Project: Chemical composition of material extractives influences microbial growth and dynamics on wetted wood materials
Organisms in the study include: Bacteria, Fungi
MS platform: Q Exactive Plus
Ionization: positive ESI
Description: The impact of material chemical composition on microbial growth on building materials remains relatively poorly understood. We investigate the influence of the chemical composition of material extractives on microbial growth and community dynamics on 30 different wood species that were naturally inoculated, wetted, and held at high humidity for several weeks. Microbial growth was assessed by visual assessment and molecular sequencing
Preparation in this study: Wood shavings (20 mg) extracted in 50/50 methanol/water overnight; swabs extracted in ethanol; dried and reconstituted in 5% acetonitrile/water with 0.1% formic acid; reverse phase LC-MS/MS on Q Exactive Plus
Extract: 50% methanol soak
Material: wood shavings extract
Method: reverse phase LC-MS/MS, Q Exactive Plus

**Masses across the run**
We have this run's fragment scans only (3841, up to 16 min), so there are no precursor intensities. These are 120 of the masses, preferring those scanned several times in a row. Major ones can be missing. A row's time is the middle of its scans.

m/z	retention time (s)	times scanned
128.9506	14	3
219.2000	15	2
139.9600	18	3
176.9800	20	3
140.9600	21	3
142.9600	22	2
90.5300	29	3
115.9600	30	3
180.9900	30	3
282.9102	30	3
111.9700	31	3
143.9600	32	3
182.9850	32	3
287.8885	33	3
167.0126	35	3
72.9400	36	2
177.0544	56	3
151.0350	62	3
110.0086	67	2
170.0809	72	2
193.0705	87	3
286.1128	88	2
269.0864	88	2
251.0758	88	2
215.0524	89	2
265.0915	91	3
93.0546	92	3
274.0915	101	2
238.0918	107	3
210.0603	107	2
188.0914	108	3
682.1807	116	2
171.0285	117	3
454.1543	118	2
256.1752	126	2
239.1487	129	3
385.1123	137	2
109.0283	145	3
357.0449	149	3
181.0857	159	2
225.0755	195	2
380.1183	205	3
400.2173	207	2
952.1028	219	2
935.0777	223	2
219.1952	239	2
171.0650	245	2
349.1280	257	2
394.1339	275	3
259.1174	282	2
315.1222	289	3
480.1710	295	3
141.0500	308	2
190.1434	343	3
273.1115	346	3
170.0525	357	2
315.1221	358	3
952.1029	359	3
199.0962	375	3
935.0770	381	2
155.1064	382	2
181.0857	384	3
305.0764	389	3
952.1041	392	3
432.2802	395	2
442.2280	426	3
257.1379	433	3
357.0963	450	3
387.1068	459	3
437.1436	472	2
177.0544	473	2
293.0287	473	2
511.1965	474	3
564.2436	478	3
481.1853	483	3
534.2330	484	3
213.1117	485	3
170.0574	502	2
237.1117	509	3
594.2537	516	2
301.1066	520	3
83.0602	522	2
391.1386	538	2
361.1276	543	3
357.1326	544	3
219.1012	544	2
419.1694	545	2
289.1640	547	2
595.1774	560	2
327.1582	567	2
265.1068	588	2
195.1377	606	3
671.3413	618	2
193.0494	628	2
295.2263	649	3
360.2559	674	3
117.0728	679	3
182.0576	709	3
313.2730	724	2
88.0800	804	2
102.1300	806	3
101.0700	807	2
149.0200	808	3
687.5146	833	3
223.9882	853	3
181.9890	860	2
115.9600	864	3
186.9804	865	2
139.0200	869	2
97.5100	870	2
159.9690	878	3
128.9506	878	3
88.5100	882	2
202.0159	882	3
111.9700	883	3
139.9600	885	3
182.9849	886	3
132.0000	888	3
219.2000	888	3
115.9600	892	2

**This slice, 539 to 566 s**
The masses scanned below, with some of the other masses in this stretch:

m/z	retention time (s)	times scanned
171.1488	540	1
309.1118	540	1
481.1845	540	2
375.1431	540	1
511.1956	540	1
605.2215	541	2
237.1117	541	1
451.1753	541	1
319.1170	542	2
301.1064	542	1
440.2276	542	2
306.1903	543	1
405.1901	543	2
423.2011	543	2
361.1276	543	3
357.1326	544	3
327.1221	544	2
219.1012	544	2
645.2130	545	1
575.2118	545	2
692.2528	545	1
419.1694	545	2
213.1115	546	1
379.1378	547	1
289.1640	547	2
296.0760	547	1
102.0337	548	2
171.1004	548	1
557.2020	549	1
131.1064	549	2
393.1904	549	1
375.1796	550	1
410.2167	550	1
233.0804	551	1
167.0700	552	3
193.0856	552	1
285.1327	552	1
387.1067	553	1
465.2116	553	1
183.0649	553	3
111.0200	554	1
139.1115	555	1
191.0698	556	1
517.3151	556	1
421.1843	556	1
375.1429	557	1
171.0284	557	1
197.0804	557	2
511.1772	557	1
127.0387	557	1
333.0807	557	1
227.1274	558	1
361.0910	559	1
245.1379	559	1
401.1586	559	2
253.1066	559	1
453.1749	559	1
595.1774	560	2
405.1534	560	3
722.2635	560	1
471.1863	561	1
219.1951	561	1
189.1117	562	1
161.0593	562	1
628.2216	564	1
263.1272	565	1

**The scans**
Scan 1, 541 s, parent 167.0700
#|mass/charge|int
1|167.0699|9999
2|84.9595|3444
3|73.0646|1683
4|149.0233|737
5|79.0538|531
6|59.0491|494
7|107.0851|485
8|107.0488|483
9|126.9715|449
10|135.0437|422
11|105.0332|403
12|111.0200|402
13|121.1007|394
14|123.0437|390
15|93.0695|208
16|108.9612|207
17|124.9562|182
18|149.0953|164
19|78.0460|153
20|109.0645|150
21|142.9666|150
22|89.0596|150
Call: Ion formula C9H11O3+; adduct and structure open. May be an in-source fragment.

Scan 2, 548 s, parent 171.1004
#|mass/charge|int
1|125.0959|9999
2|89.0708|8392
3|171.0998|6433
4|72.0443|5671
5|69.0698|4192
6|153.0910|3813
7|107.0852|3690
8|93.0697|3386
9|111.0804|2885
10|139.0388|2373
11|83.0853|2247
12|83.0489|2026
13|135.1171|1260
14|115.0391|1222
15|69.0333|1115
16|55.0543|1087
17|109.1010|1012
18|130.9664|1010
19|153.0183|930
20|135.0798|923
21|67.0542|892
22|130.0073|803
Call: Best ion formula, uncertain: C9H15O3+. This scan alone may not settle the call. Estimated probability 0.69.
Assigned peaks: 55.0543: C4H7+; 67.0542: C5H7+; 69.0333: C4H5O+; 69.0698: C5H9+; 83.0489: C5H7O+ (loss of C4H8O2); 83.0853: C6H11+ (loss of C3H4O3); 93.0697: C7H9+ (loss of C2H6O3); 107.0852: C8H11+ (loss of CH2O2 + H2O); 109.1010: C8H13+ (loss of CH2O3); 111.0804: C7H11O+ (loss of C2H4O2); 115.0391: C5H7O3+ (loss of C4H8); 125.0959: C8H13O+ (loss of CH2O2); 135.0798: C9H11O+ (loss of 2 H2O); 153.0910: C9H13O2+ (loss of H2O); 171.0998: precursor

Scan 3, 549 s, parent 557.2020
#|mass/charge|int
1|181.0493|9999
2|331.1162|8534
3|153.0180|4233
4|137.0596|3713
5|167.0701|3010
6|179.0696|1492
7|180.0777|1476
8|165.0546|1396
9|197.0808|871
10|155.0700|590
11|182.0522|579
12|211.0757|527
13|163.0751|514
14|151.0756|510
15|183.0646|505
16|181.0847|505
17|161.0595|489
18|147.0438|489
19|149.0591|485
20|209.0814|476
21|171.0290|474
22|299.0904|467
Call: Best ion formula, uncertain: C29H33O11+. Estimated probability 0.64.
Assigned peaks: 137.0596: C8H9O2+; 147.0438: C9H7O2+; 149.0591: C9H9O2+; 151.0756: C9H11O2+; 153.0180: C7H5O4+; 155.0700: C8H11O3+; 161.0595: C10H9O2+; 163.0751: C10H11O2+; 165.0546: C9H9O3+; 167.0701: C9H11O3+; 171.0290: C7H7O5+; 179.0696: C10H11O3+; 180.0777: C10H12O3+•; 181.0493: C9H9O4+; 181.0847: C10H13O3+; 183.0646: C9H11O4+; 197.0808: C10H13O4+; 209.0814: C11H13O4+; 211.0757: C14H11O2+; 299.0904: C17H15O5+; 331.1162: C18H19O6+

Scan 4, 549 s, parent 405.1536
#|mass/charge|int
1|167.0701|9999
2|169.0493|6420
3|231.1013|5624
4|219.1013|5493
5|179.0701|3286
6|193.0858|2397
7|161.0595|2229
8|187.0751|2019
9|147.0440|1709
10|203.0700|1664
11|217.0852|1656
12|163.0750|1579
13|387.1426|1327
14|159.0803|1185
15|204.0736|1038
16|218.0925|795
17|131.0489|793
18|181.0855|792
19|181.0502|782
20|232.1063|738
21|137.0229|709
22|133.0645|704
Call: Likely formula C21H24O8 ([M+H]+, ion C21H25O8+). Estimated probability 0.88.
Assigned peaks: 131.0489: C9H7O+; 133.0645: C9H9O+; 137.0229: C7H5O3+; 147.0440: C9H7O2+; 159.0803: C11H11O+; 161.0595: C10H9O2+; 163.0750: C10H11O2+; 167.0701: C9H11O3+; 169.0493: C8H9O4+; 179.0701: C10H11O3+; 181.0502: C9H9O4+; 181.0855: C10H13O3+; 187.0751: C12H11O2+; 193.0858: C11H13O3+; 203.0700: C12H11O3+; 217.0852: C13H13O3+; 219.1013: C13H15O3+; 231.1013: C14H15O3+; 387.1426: C21H23O7+ (loss of H2O)

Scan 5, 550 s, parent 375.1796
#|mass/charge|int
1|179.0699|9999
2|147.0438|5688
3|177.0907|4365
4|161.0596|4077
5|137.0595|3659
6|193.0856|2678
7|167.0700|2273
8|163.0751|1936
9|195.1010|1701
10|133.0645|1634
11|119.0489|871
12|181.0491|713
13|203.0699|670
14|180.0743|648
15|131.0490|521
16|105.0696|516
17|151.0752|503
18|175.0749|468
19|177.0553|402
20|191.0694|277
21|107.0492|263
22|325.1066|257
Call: Ion formula C21H27O6+; adduct and structure open. Estimated probability 0.99.
Assigned peaks: 105.0696: C8H9+; 119.0489: C8H7O+; 131.0490: C9H7O+; 133.0645: C9H9O+; 137.0595: C8H9O2+; 147.0438: C9H7O2+; 151.0752: C9H11O2+; 161.0596: C10H9O2+; 163.0751: C10H11O2+; 167.0700: C9H11O3+; 175.0749: C11H11O2+; 177.0553: C10H9O3+; 177.0907: C11H13O2+; 179.0699: C10H11O3+; 181.0491: C9H9O4+; 193.0856: C11H13O3+; 195.1010: C11H15O3+; 203.0699: C12H11O3+

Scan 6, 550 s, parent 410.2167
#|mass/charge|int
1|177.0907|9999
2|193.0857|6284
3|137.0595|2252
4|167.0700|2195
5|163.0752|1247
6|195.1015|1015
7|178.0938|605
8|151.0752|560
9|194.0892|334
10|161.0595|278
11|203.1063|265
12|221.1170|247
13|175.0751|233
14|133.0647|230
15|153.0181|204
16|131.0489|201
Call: Likely formula C21H28O7 ([M+NH4]+, ion C21H32NO7+). Estimated probability 0.97.
Assigned peaks: 137.0595: C8H9O2+; 151.0752: C9H11O2+; 163.0752: C10H11O2+; 167.0700: C9H11O3+; 177.0907: C11H13O2+; 193.0857: C11H13O3+; 195.1015: C11H15O3+

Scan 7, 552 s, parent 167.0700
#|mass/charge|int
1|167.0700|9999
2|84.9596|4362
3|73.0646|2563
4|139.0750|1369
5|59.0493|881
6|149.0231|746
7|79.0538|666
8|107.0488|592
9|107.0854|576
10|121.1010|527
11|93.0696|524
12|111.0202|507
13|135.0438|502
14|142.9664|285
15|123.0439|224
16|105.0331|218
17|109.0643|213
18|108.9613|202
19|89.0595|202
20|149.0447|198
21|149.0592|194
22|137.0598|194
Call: Likely formula C9H10O3 ([M+H]+, ion C9H11O3+).

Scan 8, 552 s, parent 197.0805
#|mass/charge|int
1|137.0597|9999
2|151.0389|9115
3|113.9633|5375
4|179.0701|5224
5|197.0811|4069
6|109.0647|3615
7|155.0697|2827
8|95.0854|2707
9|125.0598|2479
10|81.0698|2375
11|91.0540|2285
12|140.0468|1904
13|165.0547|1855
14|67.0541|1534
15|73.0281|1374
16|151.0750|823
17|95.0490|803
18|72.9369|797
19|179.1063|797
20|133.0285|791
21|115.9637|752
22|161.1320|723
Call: Likely formula C10H12O4 ([M+H]+, ion C10H13O4+). Estimated probability 0.75.
Assigned peaks: 67.0541: C5H7+; 73.0281: C3H5O2+; 81.0698: C6H9+; 91.0540: C7H7+; 95.0490: C6H7O+; 95.0854: C7H11+; 109.0647: C7H9O+ (loss of C3H4O3); 125.0598: C7H9O2+ (loss of C3H4O2); 133.0285: C8H5O2+; 137.0597: C8H9O2+ (loss of C2H4O2); 140.0468: C7H8O3+•; 151.0389: C8H7O3+ (loss of C2H6O); 151.0750: C9H11O2+ (loss of CH2O2); 155.0697: C8H11O3+ (loss of C2H2O); 165.0547: C9H9O3+ (loss of CH4O); 179.0701: C10H11O3+ (loss of H2O); 197.0811: precursor

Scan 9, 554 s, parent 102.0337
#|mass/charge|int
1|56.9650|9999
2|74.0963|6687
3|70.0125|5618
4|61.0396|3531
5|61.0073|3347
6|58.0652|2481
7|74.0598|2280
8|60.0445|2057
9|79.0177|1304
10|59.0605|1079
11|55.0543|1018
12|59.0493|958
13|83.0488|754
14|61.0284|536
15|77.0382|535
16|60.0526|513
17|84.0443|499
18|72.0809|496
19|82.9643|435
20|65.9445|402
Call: No annotation.

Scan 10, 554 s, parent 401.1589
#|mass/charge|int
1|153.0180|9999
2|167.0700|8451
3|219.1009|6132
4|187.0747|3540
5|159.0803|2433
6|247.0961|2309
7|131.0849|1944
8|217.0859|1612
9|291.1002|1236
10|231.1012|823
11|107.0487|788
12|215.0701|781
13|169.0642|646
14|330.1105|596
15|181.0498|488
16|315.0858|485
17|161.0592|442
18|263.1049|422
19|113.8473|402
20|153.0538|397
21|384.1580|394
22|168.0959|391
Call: Ion formula C22H25O7+; adduct and structure open. Estimated probability 0.95.
Ranked candidates: syringaresinol, COc1cc(C2OCC3C(c4cc(OC)c(O)c(OC)c4)OCC23)cc(OC)c1O as [M+H-H2O]+ 21%; C=C1C(=C)C(c2cc(OC)c(O)c(OC)c2)OC1c1cc(OC)c(O)c(OC)c1 as [M+H]+ 5%; none of these 74%
Assigned peaks: 107.0487: C7H7O+; 131.0849: C10H11+; 153.0180: C7H5O4+; 159.0803: C11H11O+; 161.0592: C10H9O2+; 167.0700: C9H11O3+; 169.0642: C12H9O+; 181.0498: C9H9O4+; 187.0747: C12H11O2+; 215.0701: C13H11O3+; 217.0859: C13H13O3+; 219.1009: C13H15O3+; 231.1012: C14H15O3+; 247.0961: C14H15O4+; 263.1049: C18H15O2+; 291.1002: C19H15O3+; 315.0858: C17H15O6+ (loss of C5H10O)

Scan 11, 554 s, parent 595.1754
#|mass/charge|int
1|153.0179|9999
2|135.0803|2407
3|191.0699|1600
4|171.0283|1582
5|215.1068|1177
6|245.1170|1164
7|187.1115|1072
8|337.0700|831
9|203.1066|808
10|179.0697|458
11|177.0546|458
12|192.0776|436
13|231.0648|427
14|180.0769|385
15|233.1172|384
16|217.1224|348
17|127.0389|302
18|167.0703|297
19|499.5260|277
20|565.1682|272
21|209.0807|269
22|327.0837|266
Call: Candidate ion formulas, none certain: C26H31N2O14+, score 0.10; C38H27O7+, score 0.09.

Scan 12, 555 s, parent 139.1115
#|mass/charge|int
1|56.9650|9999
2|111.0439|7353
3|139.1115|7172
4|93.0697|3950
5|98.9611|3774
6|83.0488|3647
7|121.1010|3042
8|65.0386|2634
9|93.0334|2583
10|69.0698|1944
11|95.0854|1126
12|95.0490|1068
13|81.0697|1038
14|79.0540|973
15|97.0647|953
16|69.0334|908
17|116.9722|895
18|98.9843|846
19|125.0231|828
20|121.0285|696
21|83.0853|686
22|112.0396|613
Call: Ion formula C9H15O+; adduct and structure open.

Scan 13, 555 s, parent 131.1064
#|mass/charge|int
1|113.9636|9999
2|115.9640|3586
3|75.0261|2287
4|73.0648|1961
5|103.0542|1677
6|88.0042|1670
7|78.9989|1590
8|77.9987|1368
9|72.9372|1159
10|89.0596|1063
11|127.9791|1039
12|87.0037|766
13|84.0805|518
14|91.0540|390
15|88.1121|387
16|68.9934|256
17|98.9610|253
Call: Best ion formula, uncertain: C7H15O2+. This scan alone may not settle the call. Much of the strong signal is not assigned to this ion.

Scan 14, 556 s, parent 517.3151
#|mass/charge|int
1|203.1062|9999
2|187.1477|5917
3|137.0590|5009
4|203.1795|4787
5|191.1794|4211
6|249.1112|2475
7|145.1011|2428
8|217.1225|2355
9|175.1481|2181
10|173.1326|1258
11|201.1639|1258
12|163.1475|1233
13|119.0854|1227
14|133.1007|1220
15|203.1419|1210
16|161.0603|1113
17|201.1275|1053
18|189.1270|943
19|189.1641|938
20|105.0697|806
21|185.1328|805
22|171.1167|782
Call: Ion formula C30H45O7+; adduct and structure open. Estimated probability 0.99.
Assigned peaks: 105.0697: C8H9+; 119.0854: C9H11+; 133.1007: C10H13+; 137.0590: C8H9O2+; 145.1011: C11H13+; 161.0603: C10H9O2+; 163.1475: C12H19+; 171.1167: C13H15+; 173.1326: C13H17+; 175.1481: C13H19+; 185.1328: C14H17+; 187.1477: C14H19+; 189.1270: C13H17O+; 189.1641: C14H21+; 191.1794: C14H23+; 201.1275: C14H17O+; 201.1639: C15H21+; 203.1062: C13H15O2+; 203.1419: C14H19O+; 203.1795: C15H23+; 217.1225: C14H17O2+; 249.1112: C14H17O4+

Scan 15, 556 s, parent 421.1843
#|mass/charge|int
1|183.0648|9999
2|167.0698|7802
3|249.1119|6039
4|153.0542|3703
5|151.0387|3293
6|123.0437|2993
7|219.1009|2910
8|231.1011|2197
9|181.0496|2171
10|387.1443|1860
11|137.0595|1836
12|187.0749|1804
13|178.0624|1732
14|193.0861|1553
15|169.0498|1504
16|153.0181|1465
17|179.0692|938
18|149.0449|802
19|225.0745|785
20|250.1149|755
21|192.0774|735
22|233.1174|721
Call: Likely formula C22H28O8 ([M+H]+, ion C22H29O8+). Estimated probability 0.74.
Ranked candidates for C22H28O8 [M+H]+: Lyoniresinol, COc1cc(C2c3c(cc(OC)c(O)c3OC)CC(CO)C2CO)cc(OC)c1O 21%; COc1cc(CC2COC(c3cc(OC)c(O)c(OC)c3)C2CO)cc(OC)c1O 6%; none of these 73%
Assigned peaks: 123.0437: C7H7O2+; 137.0595: C8H9O2+; 149.0449: C5H9O5+; 151.0387: C8H7O3+; 153.0181: C7H5O4+; 153.0542: C8H9O3+; 167.0698: C9H11O3+; 169.0498: C8H9O4+; 178.0624: C10H10O3+•; 179.0692: C10H11O3+; 181.0496: C9H9O4+; 183.0648: C9H11O4+; 187.0749: C12H11O2+; 193.0861: C11H13O3+; 219.1009: C13H15O3+; 225.0745: C11H13O5+; 231.1011: C14H15O3+; 233.1174: C14H17O3+; 249.1119: C14H17O4+; 387.1443: C21H23O7+

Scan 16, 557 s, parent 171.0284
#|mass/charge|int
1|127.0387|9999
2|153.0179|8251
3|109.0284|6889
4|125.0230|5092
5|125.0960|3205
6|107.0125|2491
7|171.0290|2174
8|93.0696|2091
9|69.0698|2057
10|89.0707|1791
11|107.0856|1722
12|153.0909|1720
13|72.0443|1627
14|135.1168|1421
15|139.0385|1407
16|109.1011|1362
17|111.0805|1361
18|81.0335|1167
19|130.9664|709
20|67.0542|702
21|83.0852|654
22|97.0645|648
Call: Ion formula C7H7O5+; adduct and structure open. May be an in-source fragment. Estimated probability 1.00.
Assigned peaks: 81.0335: C5H5O+ (loss of C2H2O4); 109.0284: C6H5O2+ (loss of CH2O3); 125.0230: C6H5O3+ (loss of CH2O2); 127.0387: C6H7O3+ (loss of CO2); 153.0179: C7H5O4+ (loss of H2O); 171.0290: precursor

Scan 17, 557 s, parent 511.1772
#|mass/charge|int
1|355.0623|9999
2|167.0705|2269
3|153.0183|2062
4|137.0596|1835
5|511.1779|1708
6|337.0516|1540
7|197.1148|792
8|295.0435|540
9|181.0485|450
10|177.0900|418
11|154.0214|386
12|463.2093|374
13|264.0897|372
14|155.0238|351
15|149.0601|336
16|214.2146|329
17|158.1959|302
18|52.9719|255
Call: Likely formula C22H32O12 ([M+Na]+, ion C22H32NaO12+). Estimated probability 0.95.
Ranked candidates for C22H32O12 [M+Na]+: CCCCC(OC1OC(COC(=O)c2cc(O)c(O)c(O)c2)C(O)C(O)C1O)C(C)CC(=O)O 50%; none of these 50%
Assigned peaks: 137.0596: C8H9O2+; 153.0183: C7H5O4+; 167.0705: C9H11O3+; 177.0900: C11H13O2+; 181.0485: C9H9O4+; 197.1148: C9H18NaO3+; 337.0516: C13H14NaO9+; 355.0623: C13H16NaO10+; 511.1779: precursor

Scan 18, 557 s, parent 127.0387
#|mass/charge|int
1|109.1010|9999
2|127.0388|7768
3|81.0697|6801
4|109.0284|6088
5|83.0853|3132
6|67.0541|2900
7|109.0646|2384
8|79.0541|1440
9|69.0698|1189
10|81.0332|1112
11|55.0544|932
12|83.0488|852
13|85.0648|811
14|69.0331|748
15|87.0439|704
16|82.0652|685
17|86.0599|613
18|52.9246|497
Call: Best ion formula, uncertain: C6H7O3+. May be an in-source fragment.

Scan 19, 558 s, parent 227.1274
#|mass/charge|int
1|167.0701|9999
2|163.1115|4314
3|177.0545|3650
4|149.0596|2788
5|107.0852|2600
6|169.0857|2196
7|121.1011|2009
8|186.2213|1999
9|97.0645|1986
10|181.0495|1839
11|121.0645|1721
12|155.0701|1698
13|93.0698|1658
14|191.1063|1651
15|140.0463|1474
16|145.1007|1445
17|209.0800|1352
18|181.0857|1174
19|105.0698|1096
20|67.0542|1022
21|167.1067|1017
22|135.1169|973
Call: Likely formula C12H18O4 ([M+H]+, ion C12H19O4+). Estimated probability 0.98.
Assigned peaks: 67.0542: C5H7+; 93.0698: C7H9+; 97.0645: C6H9O+; 105.0698: C8H9+; 107.0852: C8H11+; 121.0645: C8H9O+; 121.1011: C9H13+; 135.1169: C10H15+ (loss of C2H4O4); 140.0463: C7H8O3+•; 145.1007: C11H13+; 149.0596: C9H9O2+; 155.0701: C8H11O3+ (loss of C4H8O); 163.1115: C11H15O+ (loss of CH2O2 + H2O); 167.0701: C9H11O3+ (loss of C3H8O); 167.1067: C10H15O2+ (loss of C2H4O2); 169.0857: C9H13O3+ (loss of C3H6O); 181.0857: C10H13O3+ (loss of C2H6O); 191.1063: C12H15O2+ (loss of 2 H2O)

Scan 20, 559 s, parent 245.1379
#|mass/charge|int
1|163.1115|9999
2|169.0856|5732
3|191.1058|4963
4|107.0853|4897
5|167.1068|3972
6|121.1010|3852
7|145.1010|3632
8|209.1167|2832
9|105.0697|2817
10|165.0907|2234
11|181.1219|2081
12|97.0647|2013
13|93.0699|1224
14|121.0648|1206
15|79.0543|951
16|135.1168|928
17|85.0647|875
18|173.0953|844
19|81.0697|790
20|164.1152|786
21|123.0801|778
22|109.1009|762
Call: Likely formula C12H20O5 ([M+H]+, ion C12H21O5+). Estimated probability 0.91.
Assigned peaks: 79.0543: C6H7+; 81.0697: C6H9+; 85.0647: C5H9O+; 93.0699: C7H9+; 97.0647: C6H9O+; 105.0697: C8H9+; 107.0853: C8H11+; 109.1009: C8H13+; 121.0648: C8H9O+; 121.1010: C9H13+; 123.0801: C8H11O+; 135.1168: C10H15+; 145.1010: C11H13+; 163.1115: C11H15O+; 165.0907: C10H13O2+; 167.1068: C10H15O2+ (loss of C2H6O3); 169.0856: C9H13O3+ (loss of C3H8O2); 173.0953: C12H13O+; 181.1219: C11H17O2+ (loss of CH2O2 + H2O); 191.1058: C12H15O2+ (loss of 3 H2O); 209.1167: C12H17O3+ (loss of 2 H2O)

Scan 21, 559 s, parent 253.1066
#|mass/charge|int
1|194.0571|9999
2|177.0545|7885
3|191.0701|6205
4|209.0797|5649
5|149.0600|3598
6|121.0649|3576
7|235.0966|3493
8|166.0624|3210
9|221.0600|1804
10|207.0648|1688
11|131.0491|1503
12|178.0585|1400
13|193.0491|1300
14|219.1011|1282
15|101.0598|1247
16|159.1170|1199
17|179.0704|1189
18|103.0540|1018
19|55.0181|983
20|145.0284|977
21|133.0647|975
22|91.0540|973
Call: Likely formula C13H16O5 ([M+H]+, ion C13H17O5+). Estimated probability 0.81.
Ranked candidates for C13H16O5 [M+H]+: COc1cc(C=CC=O)cc(OC)c1OCCO (in silico) 12%; none of these 88%
Assigned peaks: 55.0181: C3H3O+; 91.0540: C7H7+; 101.0598: C5H9O2+; 103.0540: C8H7+; 121.0649: C8H9O+; 131.0491: C9H7O+; 133.0647: C9H9O+; 149.0600: C9H9O2+; 166.0624: C9H10O3+•; 177.0545: C10H9O3+ (loss of C3H8O2); 179.0704: C10H11O3+ (loss of C3H6O2); 191.0701: C11H11O3+ (loss of C2H6O2); 193.0491: C10H9O4+ (loss of C3H8O); 194.0571: C10H10O4+•; 207.0648: C11H11O4+ (loss of C2H6O); 209.0797: C11H13O4+ (loss of C2H4O); 235.0966: C13H15O4+ (loss of H2O)

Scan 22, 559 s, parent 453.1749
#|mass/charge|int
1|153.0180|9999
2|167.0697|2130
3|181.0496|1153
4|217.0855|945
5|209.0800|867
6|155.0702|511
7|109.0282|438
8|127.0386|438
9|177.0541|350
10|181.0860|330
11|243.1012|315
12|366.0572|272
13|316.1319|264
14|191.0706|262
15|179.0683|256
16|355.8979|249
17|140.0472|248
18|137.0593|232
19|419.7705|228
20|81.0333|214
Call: Best ion formula, uncertain: C22H29O10+. Estimated probability 0.83.
Assigned peaks: 109.0282: C6H5O2+; 127.0386: C6H7O3+; 153.0180: C7H5O4+; 155.0702: C8H11O3+; 167.0697: C9H11O3+; 181.0496: C9H9O4+; 209.0800: C11H13O4+; 217.0855: C13H13O3+

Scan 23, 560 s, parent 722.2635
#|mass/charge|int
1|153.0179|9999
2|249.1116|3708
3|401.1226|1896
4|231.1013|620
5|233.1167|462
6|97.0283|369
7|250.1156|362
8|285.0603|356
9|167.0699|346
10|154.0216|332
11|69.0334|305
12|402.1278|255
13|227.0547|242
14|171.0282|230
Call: Likely formula C34H40O16 ([M+NH4]+, ion C34H44NO16+). Estimated probability 0.99. Class: Lignan glycosides.
Assigned peaks: 153.0179: C7H5O4+; 231.1013: C14H15O3+; 233.1167: C14H17O3+; 249.1116: C14H17O4+; 401.1226: C21H21O8+

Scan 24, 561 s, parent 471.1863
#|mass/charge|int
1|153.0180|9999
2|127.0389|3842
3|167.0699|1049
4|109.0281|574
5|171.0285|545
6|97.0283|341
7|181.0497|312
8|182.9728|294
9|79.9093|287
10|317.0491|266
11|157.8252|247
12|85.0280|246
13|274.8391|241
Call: Best ion formula, uncertain: C22H31O11+. Estimated probability 0.73.
Assigned peaks: 109.0281: C6H5O2+; 127.0389: C6H7O3+; 153.0180: C7H5O4+; 167.0699: C9H11O3+; 171.0285: C7H7O5+

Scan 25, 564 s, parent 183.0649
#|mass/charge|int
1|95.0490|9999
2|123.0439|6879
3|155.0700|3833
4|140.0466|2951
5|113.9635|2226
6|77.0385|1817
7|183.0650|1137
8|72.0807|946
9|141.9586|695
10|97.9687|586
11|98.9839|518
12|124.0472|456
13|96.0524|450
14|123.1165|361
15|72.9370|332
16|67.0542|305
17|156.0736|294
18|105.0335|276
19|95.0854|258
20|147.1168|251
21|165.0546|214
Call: Level 2: Syringaldehyde | C9H10O4 | [M+H]+ | COc1cc(C=O)cc(OC)c1O A positional isomer or stereoisomer could give the same spectrum. Belongs to Phenols.
Assigned peaks: 67.0542: C5H7+; 77.0385: C6H5+ phenyl; 95.0490: C6H7O+ (loss of C3H4O3); 123.0439: C7H7O2+ (loss of C2H4O2); 140.0466: C7H8O3+•; 155.0700: C8H11O3+ (loss of CO); 183.0650: precursor

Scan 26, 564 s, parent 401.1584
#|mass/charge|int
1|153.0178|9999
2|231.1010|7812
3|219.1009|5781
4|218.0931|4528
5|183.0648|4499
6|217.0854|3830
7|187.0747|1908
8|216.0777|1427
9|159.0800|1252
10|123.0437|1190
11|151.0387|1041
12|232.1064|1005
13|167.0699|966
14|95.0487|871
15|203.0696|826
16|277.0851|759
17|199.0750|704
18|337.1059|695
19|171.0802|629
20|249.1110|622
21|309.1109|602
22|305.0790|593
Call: Ion formula C22H25O7+; adduct and structure open. Estimated probability 1.00.
Ranked candidates for C22H26O8 [M+H-H2O]+: COc1cc2c(c(OC)c1O)C1c3c(cc(OC)c(O)c3OC)OCC(C2)C1CO 7%; syringaresinol, COc1cc(C2OCC3C(c4cc(OC)c(O)c(OC)c4)OCC23)cc(OC)c1O 5%; none of these 88%
Assigned peaks: 95.0487: C6H7O+; 123.0437: C7H7O2+; 151.0387: C8H7O3+; 153.0178: C7H5O4+; 159.0800: C11H11O+; 167.0699: C9H11O3+; 171.0802: C12H11O+; 183.0648: C9H11O4+; 187.0747: C12H11O2+; 199.0750: C13H11O2+; 203.0696: C12H11O3+; 216.0777: C13H12O3+•; 217.0854: C13H13O3+; 218.0931: C13H14O3+•; 219.1009: C13H15O3+; 231.1010: C14H15O3+; 249.1110: C14H17O4+; 305.0790: C19H13O4+; 309.1109: C19H17O4+ (loss of C3H8O3); 337.1059: C20H17O5+

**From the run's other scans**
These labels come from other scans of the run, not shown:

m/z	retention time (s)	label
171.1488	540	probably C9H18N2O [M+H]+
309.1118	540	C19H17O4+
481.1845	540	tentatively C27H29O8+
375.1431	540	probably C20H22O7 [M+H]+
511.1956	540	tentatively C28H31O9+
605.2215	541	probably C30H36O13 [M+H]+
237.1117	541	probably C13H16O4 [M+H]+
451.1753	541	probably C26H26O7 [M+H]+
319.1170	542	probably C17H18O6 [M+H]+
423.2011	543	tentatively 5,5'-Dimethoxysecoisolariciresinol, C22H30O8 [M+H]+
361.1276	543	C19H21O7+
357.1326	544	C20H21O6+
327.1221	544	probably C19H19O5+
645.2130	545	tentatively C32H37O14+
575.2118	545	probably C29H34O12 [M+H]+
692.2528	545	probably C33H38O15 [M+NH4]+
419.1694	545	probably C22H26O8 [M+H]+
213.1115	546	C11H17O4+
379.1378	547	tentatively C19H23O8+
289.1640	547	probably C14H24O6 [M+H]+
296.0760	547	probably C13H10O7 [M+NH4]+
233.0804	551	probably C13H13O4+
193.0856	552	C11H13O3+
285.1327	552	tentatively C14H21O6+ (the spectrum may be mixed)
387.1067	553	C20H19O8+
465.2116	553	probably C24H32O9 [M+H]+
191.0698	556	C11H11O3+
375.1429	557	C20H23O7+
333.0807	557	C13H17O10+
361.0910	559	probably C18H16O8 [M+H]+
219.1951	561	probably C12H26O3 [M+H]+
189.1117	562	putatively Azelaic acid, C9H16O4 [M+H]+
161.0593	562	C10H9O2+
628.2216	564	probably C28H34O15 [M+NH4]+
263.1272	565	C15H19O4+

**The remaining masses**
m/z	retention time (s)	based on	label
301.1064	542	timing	probably [M+H-H2O]+ of the molecule that gives 319.1170 (C17H18O6)
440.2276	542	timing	probably [M+NH4]+ of the molecule that gives 423.2011 (tentatively 5,5'-Dimethoxysecoisolariciresinol)
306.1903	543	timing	probably [M+NH4]+ of the molecule that gives 289.1640 (C14H24O6)
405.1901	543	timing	probably [M+H-H2O]+ of the molecule that gives 423.2011 (tentatively 5,5'-Dimethoxysecoisolariciresinol)
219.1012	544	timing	probably [M+H-H2O]+ of the molecule that gives 237.1117 (C13H16O4)
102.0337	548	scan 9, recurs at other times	unassigned (perhaps background, or a peak's tail)
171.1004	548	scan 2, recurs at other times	tentatively C9H15O3+ (perhaps background, or a peak's tail)
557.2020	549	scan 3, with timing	probably [M+H-H2O]+ of the molecule that gives 575.2118 (C29H34O12)
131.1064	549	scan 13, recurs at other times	tentatively C7H15O2+ (the spectrum may be mixed) (perhaps background, or a peak's tail)
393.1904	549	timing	probably [M+H]+ of the molecule that gives 410.2167 (C21H28O7)
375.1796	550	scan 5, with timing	probably [M+H-H2O]+ of the molecule that gives 410.2167 (C21H28O7)
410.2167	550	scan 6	probably C21H28O7 [M+NH4]+
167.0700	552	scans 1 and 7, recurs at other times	probably C9H10O3 [M+H]+ (perhaps background, or a peak's tail)
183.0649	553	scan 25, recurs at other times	putatively Syringaldehyde, C9H10O4 [M+H]+ (perhaps background, or a peak's tail)
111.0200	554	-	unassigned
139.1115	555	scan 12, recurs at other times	probably C9H15O+ (perhaps background, or a peak's tail)
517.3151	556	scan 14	C30H45O7+
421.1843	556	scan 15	probably C22H28O8 [M+H]+
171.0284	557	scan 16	C7H7O5+
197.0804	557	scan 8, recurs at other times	probably C10H12O4 [M+H]+ (perhaps background, or a peak's tail)
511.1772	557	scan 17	probably C22H32O12 [M+Na]+
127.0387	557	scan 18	tentatively C6H7O3+
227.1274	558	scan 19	probably C12H18O4 [M+H]+
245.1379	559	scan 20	probably C12H20O5 [M+H]+
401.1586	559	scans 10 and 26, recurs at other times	C22H25O7+ (perhaps background, or a peak's tail)
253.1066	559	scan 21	probably C13H16O5 [M+H]+
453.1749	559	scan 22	tentatively C22H29O10+
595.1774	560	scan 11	unassigned
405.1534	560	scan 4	probably C21H24O8 [M+H]+
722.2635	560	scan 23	probably C34H40O16 [M+NH4]+
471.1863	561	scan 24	tentatively C22H31O11+

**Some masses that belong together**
- At 541 s, 2 masses probably come from one molecule, C13H16O4: 237.1117 [M+H]+ and 219.1012 [M+H-H2O]+.
- At 542 s, 2 masses probably come from one molecule, C17H18O6: 319.1170 [M+H]+ and 301.1064 [M+H-H2O]+.
- At 543 s, 3 masses probably come from one molecule, tentatively 5,5'-Dimethoxysecoisolariciresinol (C22H30O8): 423.2011 [M+H]+, 440.2276 [M+NH4]+ and 405.1901 [M+H-H2O]+.
- At 545 s, 2 masses probably come from one molecule, C29H34O12: 575.2118 [M+H]+ and 557.2020 [M+H-H2O]+.
- At 547 s, 2 masses probably come from one molecule, C14H24O6: 289.1640 [M+H]+ and 306.1903 [M+NH4]+.
- At 550 s, 3 masses probably come from one molecule, C21H28O7: 410.2167 [M+NH4]+, 393.1904 [M+H]+ and 375.1796 [M+H-H2O]+.